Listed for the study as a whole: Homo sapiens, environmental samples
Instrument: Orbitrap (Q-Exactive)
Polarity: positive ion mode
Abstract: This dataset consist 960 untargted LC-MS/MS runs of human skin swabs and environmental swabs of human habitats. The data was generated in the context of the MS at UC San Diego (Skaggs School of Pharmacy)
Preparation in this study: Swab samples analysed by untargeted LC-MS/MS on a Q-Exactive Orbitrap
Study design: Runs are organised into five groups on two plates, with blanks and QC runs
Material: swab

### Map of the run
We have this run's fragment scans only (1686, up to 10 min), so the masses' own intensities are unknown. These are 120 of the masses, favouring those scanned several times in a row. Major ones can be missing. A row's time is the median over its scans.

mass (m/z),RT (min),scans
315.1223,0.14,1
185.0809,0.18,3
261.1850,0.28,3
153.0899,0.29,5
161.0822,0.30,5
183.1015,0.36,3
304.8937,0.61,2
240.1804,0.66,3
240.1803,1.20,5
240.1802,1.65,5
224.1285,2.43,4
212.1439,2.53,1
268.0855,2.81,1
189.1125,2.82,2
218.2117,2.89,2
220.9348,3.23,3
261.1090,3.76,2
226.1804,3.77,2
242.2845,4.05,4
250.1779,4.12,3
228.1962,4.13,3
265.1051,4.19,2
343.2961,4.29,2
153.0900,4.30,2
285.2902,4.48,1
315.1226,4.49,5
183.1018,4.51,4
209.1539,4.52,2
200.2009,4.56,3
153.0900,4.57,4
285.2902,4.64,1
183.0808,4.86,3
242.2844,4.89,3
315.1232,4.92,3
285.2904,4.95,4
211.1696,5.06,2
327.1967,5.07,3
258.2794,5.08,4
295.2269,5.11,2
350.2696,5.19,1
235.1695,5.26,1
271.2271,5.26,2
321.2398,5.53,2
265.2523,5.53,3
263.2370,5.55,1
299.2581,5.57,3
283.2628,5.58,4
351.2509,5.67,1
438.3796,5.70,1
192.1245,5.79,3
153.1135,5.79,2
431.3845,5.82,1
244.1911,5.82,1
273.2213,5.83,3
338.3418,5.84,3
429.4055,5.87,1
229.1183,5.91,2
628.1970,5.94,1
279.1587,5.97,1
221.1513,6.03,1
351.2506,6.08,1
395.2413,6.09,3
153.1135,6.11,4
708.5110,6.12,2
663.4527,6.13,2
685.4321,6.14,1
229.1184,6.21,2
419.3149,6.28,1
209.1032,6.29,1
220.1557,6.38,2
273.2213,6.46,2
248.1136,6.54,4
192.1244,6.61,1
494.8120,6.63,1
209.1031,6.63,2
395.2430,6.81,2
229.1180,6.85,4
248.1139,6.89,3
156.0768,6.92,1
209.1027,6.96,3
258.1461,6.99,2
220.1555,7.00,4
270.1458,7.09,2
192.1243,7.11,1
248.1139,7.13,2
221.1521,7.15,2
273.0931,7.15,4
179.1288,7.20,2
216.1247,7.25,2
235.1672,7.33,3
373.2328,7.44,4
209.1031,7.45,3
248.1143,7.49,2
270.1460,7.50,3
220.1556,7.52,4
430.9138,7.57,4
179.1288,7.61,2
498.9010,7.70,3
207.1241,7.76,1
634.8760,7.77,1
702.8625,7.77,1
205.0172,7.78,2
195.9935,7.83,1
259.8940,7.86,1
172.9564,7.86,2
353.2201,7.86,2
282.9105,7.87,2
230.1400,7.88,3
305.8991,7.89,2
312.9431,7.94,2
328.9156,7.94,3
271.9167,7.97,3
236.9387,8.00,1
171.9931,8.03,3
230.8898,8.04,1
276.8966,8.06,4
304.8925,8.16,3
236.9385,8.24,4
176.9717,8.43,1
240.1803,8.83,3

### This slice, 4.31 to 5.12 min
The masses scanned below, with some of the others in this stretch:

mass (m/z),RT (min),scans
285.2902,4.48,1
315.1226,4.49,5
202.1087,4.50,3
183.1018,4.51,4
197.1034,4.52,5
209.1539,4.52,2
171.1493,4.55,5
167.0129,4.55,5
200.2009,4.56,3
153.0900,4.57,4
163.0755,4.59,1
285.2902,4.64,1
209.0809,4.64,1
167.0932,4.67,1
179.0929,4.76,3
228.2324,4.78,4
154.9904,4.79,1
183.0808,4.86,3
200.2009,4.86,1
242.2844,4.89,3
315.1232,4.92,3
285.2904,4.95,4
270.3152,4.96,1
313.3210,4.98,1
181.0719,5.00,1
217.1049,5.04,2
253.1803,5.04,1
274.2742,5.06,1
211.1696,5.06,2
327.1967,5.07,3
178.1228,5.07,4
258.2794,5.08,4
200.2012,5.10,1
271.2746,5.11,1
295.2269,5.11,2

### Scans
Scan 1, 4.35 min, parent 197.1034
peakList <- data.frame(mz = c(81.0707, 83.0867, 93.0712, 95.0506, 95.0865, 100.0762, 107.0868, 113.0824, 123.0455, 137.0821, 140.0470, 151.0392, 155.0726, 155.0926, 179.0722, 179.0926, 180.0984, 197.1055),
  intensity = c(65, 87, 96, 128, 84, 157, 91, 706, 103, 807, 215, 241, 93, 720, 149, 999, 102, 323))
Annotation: C8H13N4O2+; most likely C8H12N4O2 as [M+H]+. No structure assigned. Estimated probability 0.96.
Assigned peaks:
- 81.0707 C6H9+
- 83.0867 C6H11+
- 100.0762 C5H10NO+
- 113.0824 C4H9N4+
- 137.0821 C6H9N4+
- 155.0926 C6H11N4O+
- 179.0926 C8H11N4O+
- 197.1055 C8H13N4O2+ (precursor)

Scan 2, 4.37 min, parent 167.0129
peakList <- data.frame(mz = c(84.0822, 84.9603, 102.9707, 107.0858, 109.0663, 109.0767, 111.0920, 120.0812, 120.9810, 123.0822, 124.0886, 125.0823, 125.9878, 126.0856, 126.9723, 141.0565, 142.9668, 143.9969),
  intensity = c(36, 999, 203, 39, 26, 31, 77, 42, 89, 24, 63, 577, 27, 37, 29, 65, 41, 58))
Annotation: Reads as inorganic or metal-containing ion. Estimated probability 0.80.

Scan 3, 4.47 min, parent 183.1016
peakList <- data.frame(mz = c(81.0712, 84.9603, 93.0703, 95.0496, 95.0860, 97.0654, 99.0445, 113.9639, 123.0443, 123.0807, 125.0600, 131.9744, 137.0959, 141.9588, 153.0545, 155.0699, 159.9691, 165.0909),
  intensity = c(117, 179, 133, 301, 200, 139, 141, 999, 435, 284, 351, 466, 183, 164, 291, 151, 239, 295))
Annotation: C10H15O3+; most likely C10H14O3 as [M+H]+. No structure assigned. Estimated probability 0.80.
Assigned peaks:
- 93.0703 C7H9+
- 95.0496 C6H7O+
- 95.0860 C7H11+
- 97.0654 C6H9O+
- 99.0445 C5H7O2+
- 123.0443 C7H7O2+
- 123.0807 C8H11O+
- 125.0600 C7H9O2+
- 137.0959 C9H13O+
- 153.0545 C8H9O3+
- 155.0699 C8H11O3+
- 165.0909 C10H13O2+

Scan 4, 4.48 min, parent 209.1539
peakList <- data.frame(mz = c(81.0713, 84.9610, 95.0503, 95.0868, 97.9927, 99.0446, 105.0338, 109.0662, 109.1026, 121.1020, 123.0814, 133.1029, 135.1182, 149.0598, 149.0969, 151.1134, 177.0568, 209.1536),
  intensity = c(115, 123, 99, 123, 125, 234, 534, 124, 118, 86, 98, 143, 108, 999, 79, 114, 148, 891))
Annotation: The ion is C13H21O2+. A better scan would help confirm this.

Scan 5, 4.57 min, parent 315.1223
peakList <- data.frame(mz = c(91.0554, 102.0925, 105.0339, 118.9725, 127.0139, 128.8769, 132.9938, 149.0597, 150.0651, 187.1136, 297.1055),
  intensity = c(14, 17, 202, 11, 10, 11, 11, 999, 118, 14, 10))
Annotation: [M+H]+ of C18H18O5; probably Diethylene glycol dibenzoate, O=C(OCCOCCOC(=O)c1ccccc1)c1ccccc1 or a near isomer. Estimated probability 0.89.
Candidates for C18H18O5 [M+H]+, with the chance of each:
- Diethylene glycol dibenzoate, O=C(OCCOCCOC(=O)c1ccccc1)c1ccccc1 0.42
- not listed 0.58
Assigned peaks:
- 105.0339 C7H5O+
- 149.0597 C9H9O2+

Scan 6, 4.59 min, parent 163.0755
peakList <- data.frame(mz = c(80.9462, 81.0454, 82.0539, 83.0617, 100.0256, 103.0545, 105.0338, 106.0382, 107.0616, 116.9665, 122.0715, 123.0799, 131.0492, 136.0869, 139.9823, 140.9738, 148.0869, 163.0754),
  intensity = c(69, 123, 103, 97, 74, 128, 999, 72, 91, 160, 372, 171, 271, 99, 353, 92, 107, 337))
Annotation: The ion is C10H11O2+. Estimated probability 0.92.
Candidates for C10H10O2 [M+H]+, with the chance of each:
- Benzoylacetone, CC(=O)CC(=O)c1ccccc1 0.10
- Allyl benzoate, C=CCOC(=O)c1ccccc1 0.06
- not listed 0.84
Assigned peaks:
- 103.0545 C8H7+
- 105.0338 C7H5O+
- 131.0492 C9H7O+
- 163.0754 C10H11O2+ (precursor)

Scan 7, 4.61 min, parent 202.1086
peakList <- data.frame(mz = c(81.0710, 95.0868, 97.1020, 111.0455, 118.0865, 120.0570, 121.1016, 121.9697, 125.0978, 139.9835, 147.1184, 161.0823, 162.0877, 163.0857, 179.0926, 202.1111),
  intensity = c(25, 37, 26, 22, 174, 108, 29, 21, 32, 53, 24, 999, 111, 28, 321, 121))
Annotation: The ion is C10H12N5+. Estimated probability 0.99.
Assigned peaks:
- 161.0823 C8H9N4+
- 202.1111 C10H12N5+ (precursor)

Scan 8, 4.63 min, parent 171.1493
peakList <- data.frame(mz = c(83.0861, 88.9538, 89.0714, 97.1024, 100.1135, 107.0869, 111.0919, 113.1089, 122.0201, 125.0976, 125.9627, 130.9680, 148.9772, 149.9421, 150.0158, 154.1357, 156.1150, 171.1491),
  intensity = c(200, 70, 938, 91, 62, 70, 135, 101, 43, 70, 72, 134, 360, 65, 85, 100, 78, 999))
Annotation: C9H19N2O+; most likely C9H18N2O as [M+H]+. No structure assigned. Estimated probability 0.90.
Candidates for C9H18N2O [M+H]+, with the chance of each:
- 1-Cyclohexyl-3-ethylurea, CCNC(=O)NC1CCCCC1 0.13
- not listed 0.87
Assigned peaks:
- 83.0861 C6H11+
- 89.0714 C3H9N2O+
- 111.0919 C6H11N2+
- 171.1491 C9H19N2O+ (precursor)

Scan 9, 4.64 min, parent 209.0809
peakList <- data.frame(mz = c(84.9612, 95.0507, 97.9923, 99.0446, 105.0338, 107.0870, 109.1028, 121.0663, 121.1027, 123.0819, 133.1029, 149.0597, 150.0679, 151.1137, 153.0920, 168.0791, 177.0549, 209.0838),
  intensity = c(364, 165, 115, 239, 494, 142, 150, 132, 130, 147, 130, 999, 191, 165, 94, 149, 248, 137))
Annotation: C11H13O4+; most likely C11H12O4 as [M+H]+. No structure assigned. Estimated probability 0.81.
Candidates for C11H12O4 [M+H]+, with the chance of each:
- methyl 2-methoxy-3-oxo-3-phenylpropanoate, COC(=O)C(OC)C(=O)c1ccccc1 0.07
- 3,3-dimethoxy-1-phenylpropane-1,2-dione, COC(OC)C(=O)C(=O)c1ccccc1 0.04
- not listed 0.89
Assigned peaks:
- 99.0446 C5H7O2+
- 105.0338 C7H5O+
- 149.0597 C9H9O2+
- 150.0679 C9H10O2+•
- 153.0920 C9H13O2+
- 168.0791 C9H12O3+•
- 177.0549 C10H9O3+
- 209.0838 C11H13O4+ (precursor)

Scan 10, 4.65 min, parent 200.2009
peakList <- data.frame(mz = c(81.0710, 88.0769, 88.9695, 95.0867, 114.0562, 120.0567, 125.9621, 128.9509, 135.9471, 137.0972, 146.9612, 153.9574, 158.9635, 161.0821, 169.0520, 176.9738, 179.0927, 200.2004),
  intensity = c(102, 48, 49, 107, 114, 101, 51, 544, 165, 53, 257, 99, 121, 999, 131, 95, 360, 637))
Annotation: Best ion formula, uncertain: C12H26NO+. This spectrum alone may not be enough to confirm it. Some main peaks are unassigned, so the spectrum may be mixed.

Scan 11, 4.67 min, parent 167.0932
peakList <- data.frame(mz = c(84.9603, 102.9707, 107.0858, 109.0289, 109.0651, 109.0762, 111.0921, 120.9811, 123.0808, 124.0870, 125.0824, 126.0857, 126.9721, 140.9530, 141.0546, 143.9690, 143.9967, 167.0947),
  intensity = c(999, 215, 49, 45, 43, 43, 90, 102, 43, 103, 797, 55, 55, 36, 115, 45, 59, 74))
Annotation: Best ion formula, uncertain: C7H11N4O+. This spectrum alone may not be enough to confirm it. Some main peaks are unassigned, so the spectrum may be mixed.

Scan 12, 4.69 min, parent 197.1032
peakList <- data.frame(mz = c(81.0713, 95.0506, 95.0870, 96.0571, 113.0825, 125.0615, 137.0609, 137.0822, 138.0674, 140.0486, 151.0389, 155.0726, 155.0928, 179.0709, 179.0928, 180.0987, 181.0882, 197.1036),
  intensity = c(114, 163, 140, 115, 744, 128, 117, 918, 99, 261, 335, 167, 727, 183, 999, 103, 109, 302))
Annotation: C8H13N4O2+; most likely C8H12N4O2 as [M+H]+. No structure assigned. Estimated probability 0.96.
Assigned peaks:
- 113.0825 C4H9N4+
- 137.0822 C6H9N4+
- 138.0674 C6H8N3O+
- 151.0389 C6H5N3O2+•
- 155.0928 C6H11N4O+
- 179.0928 C8H11N4O+
- 197.1036 C8H13N4O2+ (precursor)

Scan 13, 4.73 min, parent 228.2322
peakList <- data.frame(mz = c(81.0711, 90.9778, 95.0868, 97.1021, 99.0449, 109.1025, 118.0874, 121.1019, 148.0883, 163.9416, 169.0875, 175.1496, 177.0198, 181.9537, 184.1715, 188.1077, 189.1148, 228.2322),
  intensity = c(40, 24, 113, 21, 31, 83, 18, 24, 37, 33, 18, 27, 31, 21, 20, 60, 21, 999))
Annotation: Best ion formula, uncertain: C14H30NO+.

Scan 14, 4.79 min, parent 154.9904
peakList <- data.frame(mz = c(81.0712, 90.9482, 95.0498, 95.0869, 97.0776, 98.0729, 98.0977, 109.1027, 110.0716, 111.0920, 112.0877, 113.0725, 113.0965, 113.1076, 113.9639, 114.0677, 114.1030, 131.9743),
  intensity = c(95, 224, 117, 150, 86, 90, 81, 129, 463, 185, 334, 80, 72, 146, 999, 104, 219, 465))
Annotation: Likely iron adduct ion: FeC4H7N2O+. A better scan would help confirm this. Estimated probability 0.93.

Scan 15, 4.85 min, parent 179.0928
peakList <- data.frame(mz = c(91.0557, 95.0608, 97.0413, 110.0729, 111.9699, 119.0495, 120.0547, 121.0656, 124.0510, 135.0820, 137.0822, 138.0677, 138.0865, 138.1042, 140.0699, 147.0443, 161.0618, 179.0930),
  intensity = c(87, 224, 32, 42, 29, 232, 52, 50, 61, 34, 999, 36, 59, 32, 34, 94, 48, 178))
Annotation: Best ion formula, uncertain: C8H11N4O+. Estimated probability 0.80.
Assigned peaks:
- 95.0608 C5H7N2+
- 124.0510 C5H6N3O+
- 137.0822 C6H9N4+
- 179.0930 C8H11N4O+ (precursor)

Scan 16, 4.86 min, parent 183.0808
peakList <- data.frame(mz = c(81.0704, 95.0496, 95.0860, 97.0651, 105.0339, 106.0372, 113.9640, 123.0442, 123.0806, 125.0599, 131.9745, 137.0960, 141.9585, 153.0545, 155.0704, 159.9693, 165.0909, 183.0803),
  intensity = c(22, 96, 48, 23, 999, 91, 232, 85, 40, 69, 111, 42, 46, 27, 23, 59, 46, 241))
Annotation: [M+H]+ of C13H10O: Benzophenone, O=C(c1ccccc1)c1ccccc1. Estimated probability 0.96. Likely class: Benzene and substituted derivatives.
Candidates for C13H10O [M+H]+, with the chance of each:
- Benzophenone, O=C(c1ccccc1)c1ccccc1 0.96
- not listed 0.04
Assigned peaks:
- 95.0496 C6H7O+
- 105.0339 C7H5O+ benzoyl
- 183.0803 C13H11O+ (precursor)

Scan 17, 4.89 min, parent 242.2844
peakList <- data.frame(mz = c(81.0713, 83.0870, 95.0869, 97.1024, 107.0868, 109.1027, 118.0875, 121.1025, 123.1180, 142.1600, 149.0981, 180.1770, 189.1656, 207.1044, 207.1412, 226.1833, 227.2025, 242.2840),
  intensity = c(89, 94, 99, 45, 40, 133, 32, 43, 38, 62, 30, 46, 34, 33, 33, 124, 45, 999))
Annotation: Best ion formula, uncertain: C16H36N+.

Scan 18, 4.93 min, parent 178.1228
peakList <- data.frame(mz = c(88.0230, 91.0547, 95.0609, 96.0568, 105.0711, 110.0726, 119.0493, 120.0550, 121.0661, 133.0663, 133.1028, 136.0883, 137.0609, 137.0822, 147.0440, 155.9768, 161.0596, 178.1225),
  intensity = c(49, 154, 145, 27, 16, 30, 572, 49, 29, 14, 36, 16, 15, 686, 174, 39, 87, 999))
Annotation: The ion is C11H16NO+. A better scan would help confirm this.

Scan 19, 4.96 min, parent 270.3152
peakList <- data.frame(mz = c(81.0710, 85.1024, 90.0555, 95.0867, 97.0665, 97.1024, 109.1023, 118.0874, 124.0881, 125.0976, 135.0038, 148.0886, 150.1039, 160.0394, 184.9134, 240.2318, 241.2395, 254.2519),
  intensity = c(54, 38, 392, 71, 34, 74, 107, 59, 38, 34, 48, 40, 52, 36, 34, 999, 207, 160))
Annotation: The ion is C18H40N+. A better scan would help confirm this. Some main peaks are unassigned, so the spectrum may be mixed.

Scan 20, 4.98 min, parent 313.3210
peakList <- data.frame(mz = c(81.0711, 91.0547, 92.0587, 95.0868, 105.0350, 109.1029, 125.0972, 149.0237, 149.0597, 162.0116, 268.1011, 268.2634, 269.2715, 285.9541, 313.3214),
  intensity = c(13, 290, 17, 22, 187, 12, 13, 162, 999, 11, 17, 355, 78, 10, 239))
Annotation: Best ion formula, uncertain: C19H41N2O+. Some main peaks are unassigned, so the spectrum may be mixed.

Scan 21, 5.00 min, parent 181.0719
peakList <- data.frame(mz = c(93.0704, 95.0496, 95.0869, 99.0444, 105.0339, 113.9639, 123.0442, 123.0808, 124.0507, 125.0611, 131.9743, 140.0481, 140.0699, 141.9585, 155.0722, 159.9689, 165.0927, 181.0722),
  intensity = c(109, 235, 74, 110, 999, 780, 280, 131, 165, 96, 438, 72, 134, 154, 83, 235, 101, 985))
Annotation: Best ion formula, uncertain: C7H9N4O2+. This spectrum alone may not be enough to confirm it.

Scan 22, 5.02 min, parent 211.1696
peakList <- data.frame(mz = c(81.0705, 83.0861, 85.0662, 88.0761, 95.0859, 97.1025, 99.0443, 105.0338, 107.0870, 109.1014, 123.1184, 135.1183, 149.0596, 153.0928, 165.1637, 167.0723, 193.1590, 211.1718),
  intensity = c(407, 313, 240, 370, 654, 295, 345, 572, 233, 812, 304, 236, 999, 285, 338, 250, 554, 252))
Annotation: The ion is C13H23O2+. A better scan would help confirm this.

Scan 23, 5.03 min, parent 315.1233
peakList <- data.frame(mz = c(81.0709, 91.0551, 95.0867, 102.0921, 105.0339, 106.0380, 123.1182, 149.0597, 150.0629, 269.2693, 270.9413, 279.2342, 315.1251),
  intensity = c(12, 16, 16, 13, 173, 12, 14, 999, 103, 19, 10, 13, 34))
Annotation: [M+H]+ of C18H18O5; probably Diethylene glycol dibenzoate, O=C(OCCOCCOC(=O)c1ccccc1)c1ccccc1 or a near isomer. Estimated probability 0.89.
Candidates for C18H18O5 [M+H]+, with the chance of each:
- Diethylene glycol dibenzoate, O=C(OCCOCCOC(=O)c1ccccc1)c1ccccc1 0.42
- not listed 0.58
Assigned peaks:
- 105.0339 C7H5O+
- 149.0597 C9H9O2+
- 315.1251 C18H19O5+ (precursor)

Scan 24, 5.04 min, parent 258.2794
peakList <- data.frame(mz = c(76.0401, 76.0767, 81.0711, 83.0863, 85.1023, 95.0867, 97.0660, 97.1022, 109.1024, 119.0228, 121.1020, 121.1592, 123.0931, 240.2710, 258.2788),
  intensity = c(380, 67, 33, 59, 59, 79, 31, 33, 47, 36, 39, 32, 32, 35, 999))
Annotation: Best ion formula, uncertain: C16H36NO+. A better scan would help confirm this.

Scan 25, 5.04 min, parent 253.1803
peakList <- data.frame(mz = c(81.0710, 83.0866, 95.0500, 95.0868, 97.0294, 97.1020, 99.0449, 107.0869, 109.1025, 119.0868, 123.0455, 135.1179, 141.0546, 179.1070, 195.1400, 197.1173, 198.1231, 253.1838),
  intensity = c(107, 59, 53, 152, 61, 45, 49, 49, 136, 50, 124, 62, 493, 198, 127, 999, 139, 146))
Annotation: C15H25O3+; most likely C15H24O3 as [M+H]+. No structure assigned. Estimated probability 0.91.
Assigned peaks:
- 81.0710 C6H9+
- 83.0866 C6H11+
- 95.0500 C6H7O+
- 97.0294 C5H5O2+
- 97.1020 C7H13+
- 99.0449 C5H7O2+
- 119.0868 C9H11+
- 135.1179 C10H15+
- 141.0546 C7H9O3+
- 179.1070 C11H15O2+
- 197.1173 C11H17O3+

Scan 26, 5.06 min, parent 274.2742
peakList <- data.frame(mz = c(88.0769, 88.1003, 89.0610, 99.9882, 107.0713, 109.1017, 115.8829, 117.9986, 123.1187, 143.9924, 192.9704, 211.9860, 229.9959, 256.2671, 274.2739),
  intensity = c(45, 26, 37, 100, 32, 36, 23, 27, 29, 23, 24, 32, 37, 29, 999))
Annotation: Best ion formula, uncertain: C16H36NO2+.

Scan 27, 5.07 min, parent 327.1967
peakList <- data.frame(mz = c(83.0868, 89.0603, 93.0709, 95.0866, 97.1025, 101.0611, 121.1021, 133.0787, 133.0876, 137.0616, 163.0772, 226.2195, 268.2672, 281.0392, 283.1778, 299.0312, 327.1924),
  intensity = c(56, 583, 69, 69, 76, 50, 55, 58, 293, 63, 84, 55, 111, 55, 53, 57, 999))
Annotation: By mass alone: 121.1021 C9H13+, 93.0709 C7H9+, 89.0603 C4H9O2+. No confident formula. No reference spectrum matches.

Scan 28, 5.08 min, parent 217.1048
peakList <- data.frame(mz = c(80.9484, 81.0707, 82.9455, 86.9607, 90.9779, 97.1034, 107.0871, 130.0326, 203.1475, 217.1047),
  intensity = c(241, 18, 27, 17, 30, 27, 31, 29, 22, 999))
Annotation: Reads as inorganic or metal-containing ion. Estimated probability 0.80.

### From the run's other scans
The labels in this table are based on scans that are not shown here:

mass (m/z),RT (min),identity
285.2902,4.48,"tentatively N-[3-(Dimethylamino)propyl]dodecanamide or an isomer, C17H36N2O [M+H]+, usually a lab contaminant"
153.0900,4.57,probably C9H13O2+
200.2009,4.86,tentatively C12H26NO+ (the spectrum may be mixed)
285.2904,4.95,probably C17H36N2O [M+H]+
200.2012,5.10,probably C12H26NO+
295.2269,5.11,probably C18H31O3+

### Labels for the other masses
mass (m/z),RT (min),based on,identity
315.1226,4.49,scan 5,"likely Diethylene glycol dibenzoate or an isomer, C18H18O5 [M+H]+, usually a lab contaminant"
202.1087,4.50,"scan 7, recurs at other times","C10H12N5+ (perhaps background, or a peak's tail)"
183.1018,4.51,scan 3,probably C10H14O3 [M+H]+
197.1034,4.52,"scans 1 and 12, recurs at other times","probably C8H12N4O2 [M+H]+ (perhaps background, or a peak's tail)"
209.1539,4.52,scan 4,probably C13H21O2+
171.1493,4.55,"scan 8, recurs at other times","probably C9H18N2O [M+H]+ (perhaps background, or a peak's tail)"
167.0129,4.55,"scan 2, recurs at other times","probably an inorganic or metal-containing ion (perhaps background, or a peak's tail)"
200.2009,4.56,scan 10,tentatively C12H26NO+ (the spectrum may be mixed)
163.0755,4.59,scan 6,C10H11O2+
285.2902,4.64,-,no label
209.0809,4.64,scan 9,probably C11H12O4 [M+H]+
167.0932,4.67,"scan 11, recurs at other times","tentatively C7H11N4O+ (the spectrum may be mixed) (perhaps background, or a peak's tail)"
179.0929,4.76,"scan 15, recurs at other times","tentatively C8H11N4O+ (perhaps background, or a peak's tail)"
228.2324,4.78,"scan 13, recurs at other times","tentatively C14H30NO+ (perhaps background, or a peak's tail)"
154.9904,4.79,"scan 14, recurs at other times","probably an iron adduct ion (perhaps background, or a peak's tail)"
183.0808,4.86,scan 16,"Benzophenone, C13H10O [M+H]+, usually a lab contaminant"
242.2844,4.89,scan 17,tentatively C16H36N+
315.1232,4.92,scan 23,"likely Diethylene glycol dibenzoate or an isomer, C18H18O5 [M+H]+, usually a lab contaminant"
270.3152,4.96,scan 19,probably C18H40N+ (the spectrum may be mixed)
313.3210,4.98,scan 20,tentatively C19H41N2O+ (the spectrum may be mixed)
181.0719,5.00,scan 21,tentatively C7H9N4O2+
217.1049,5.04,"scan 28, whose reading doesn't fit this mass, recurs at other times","no label (perhaps background, or a peak's tail)"
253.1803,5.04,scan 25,probably C15H24O3 [M+H]+
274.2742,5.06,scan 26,tentatively C16H36NO2+
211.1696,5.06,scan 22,probably C13H23O2+
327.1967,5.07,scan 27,no label
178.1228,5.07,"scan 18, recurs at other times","probably C11H16NO+ (perhaps background, or a peak's tail)"
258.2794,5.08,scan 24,tentatively C16H36NO+
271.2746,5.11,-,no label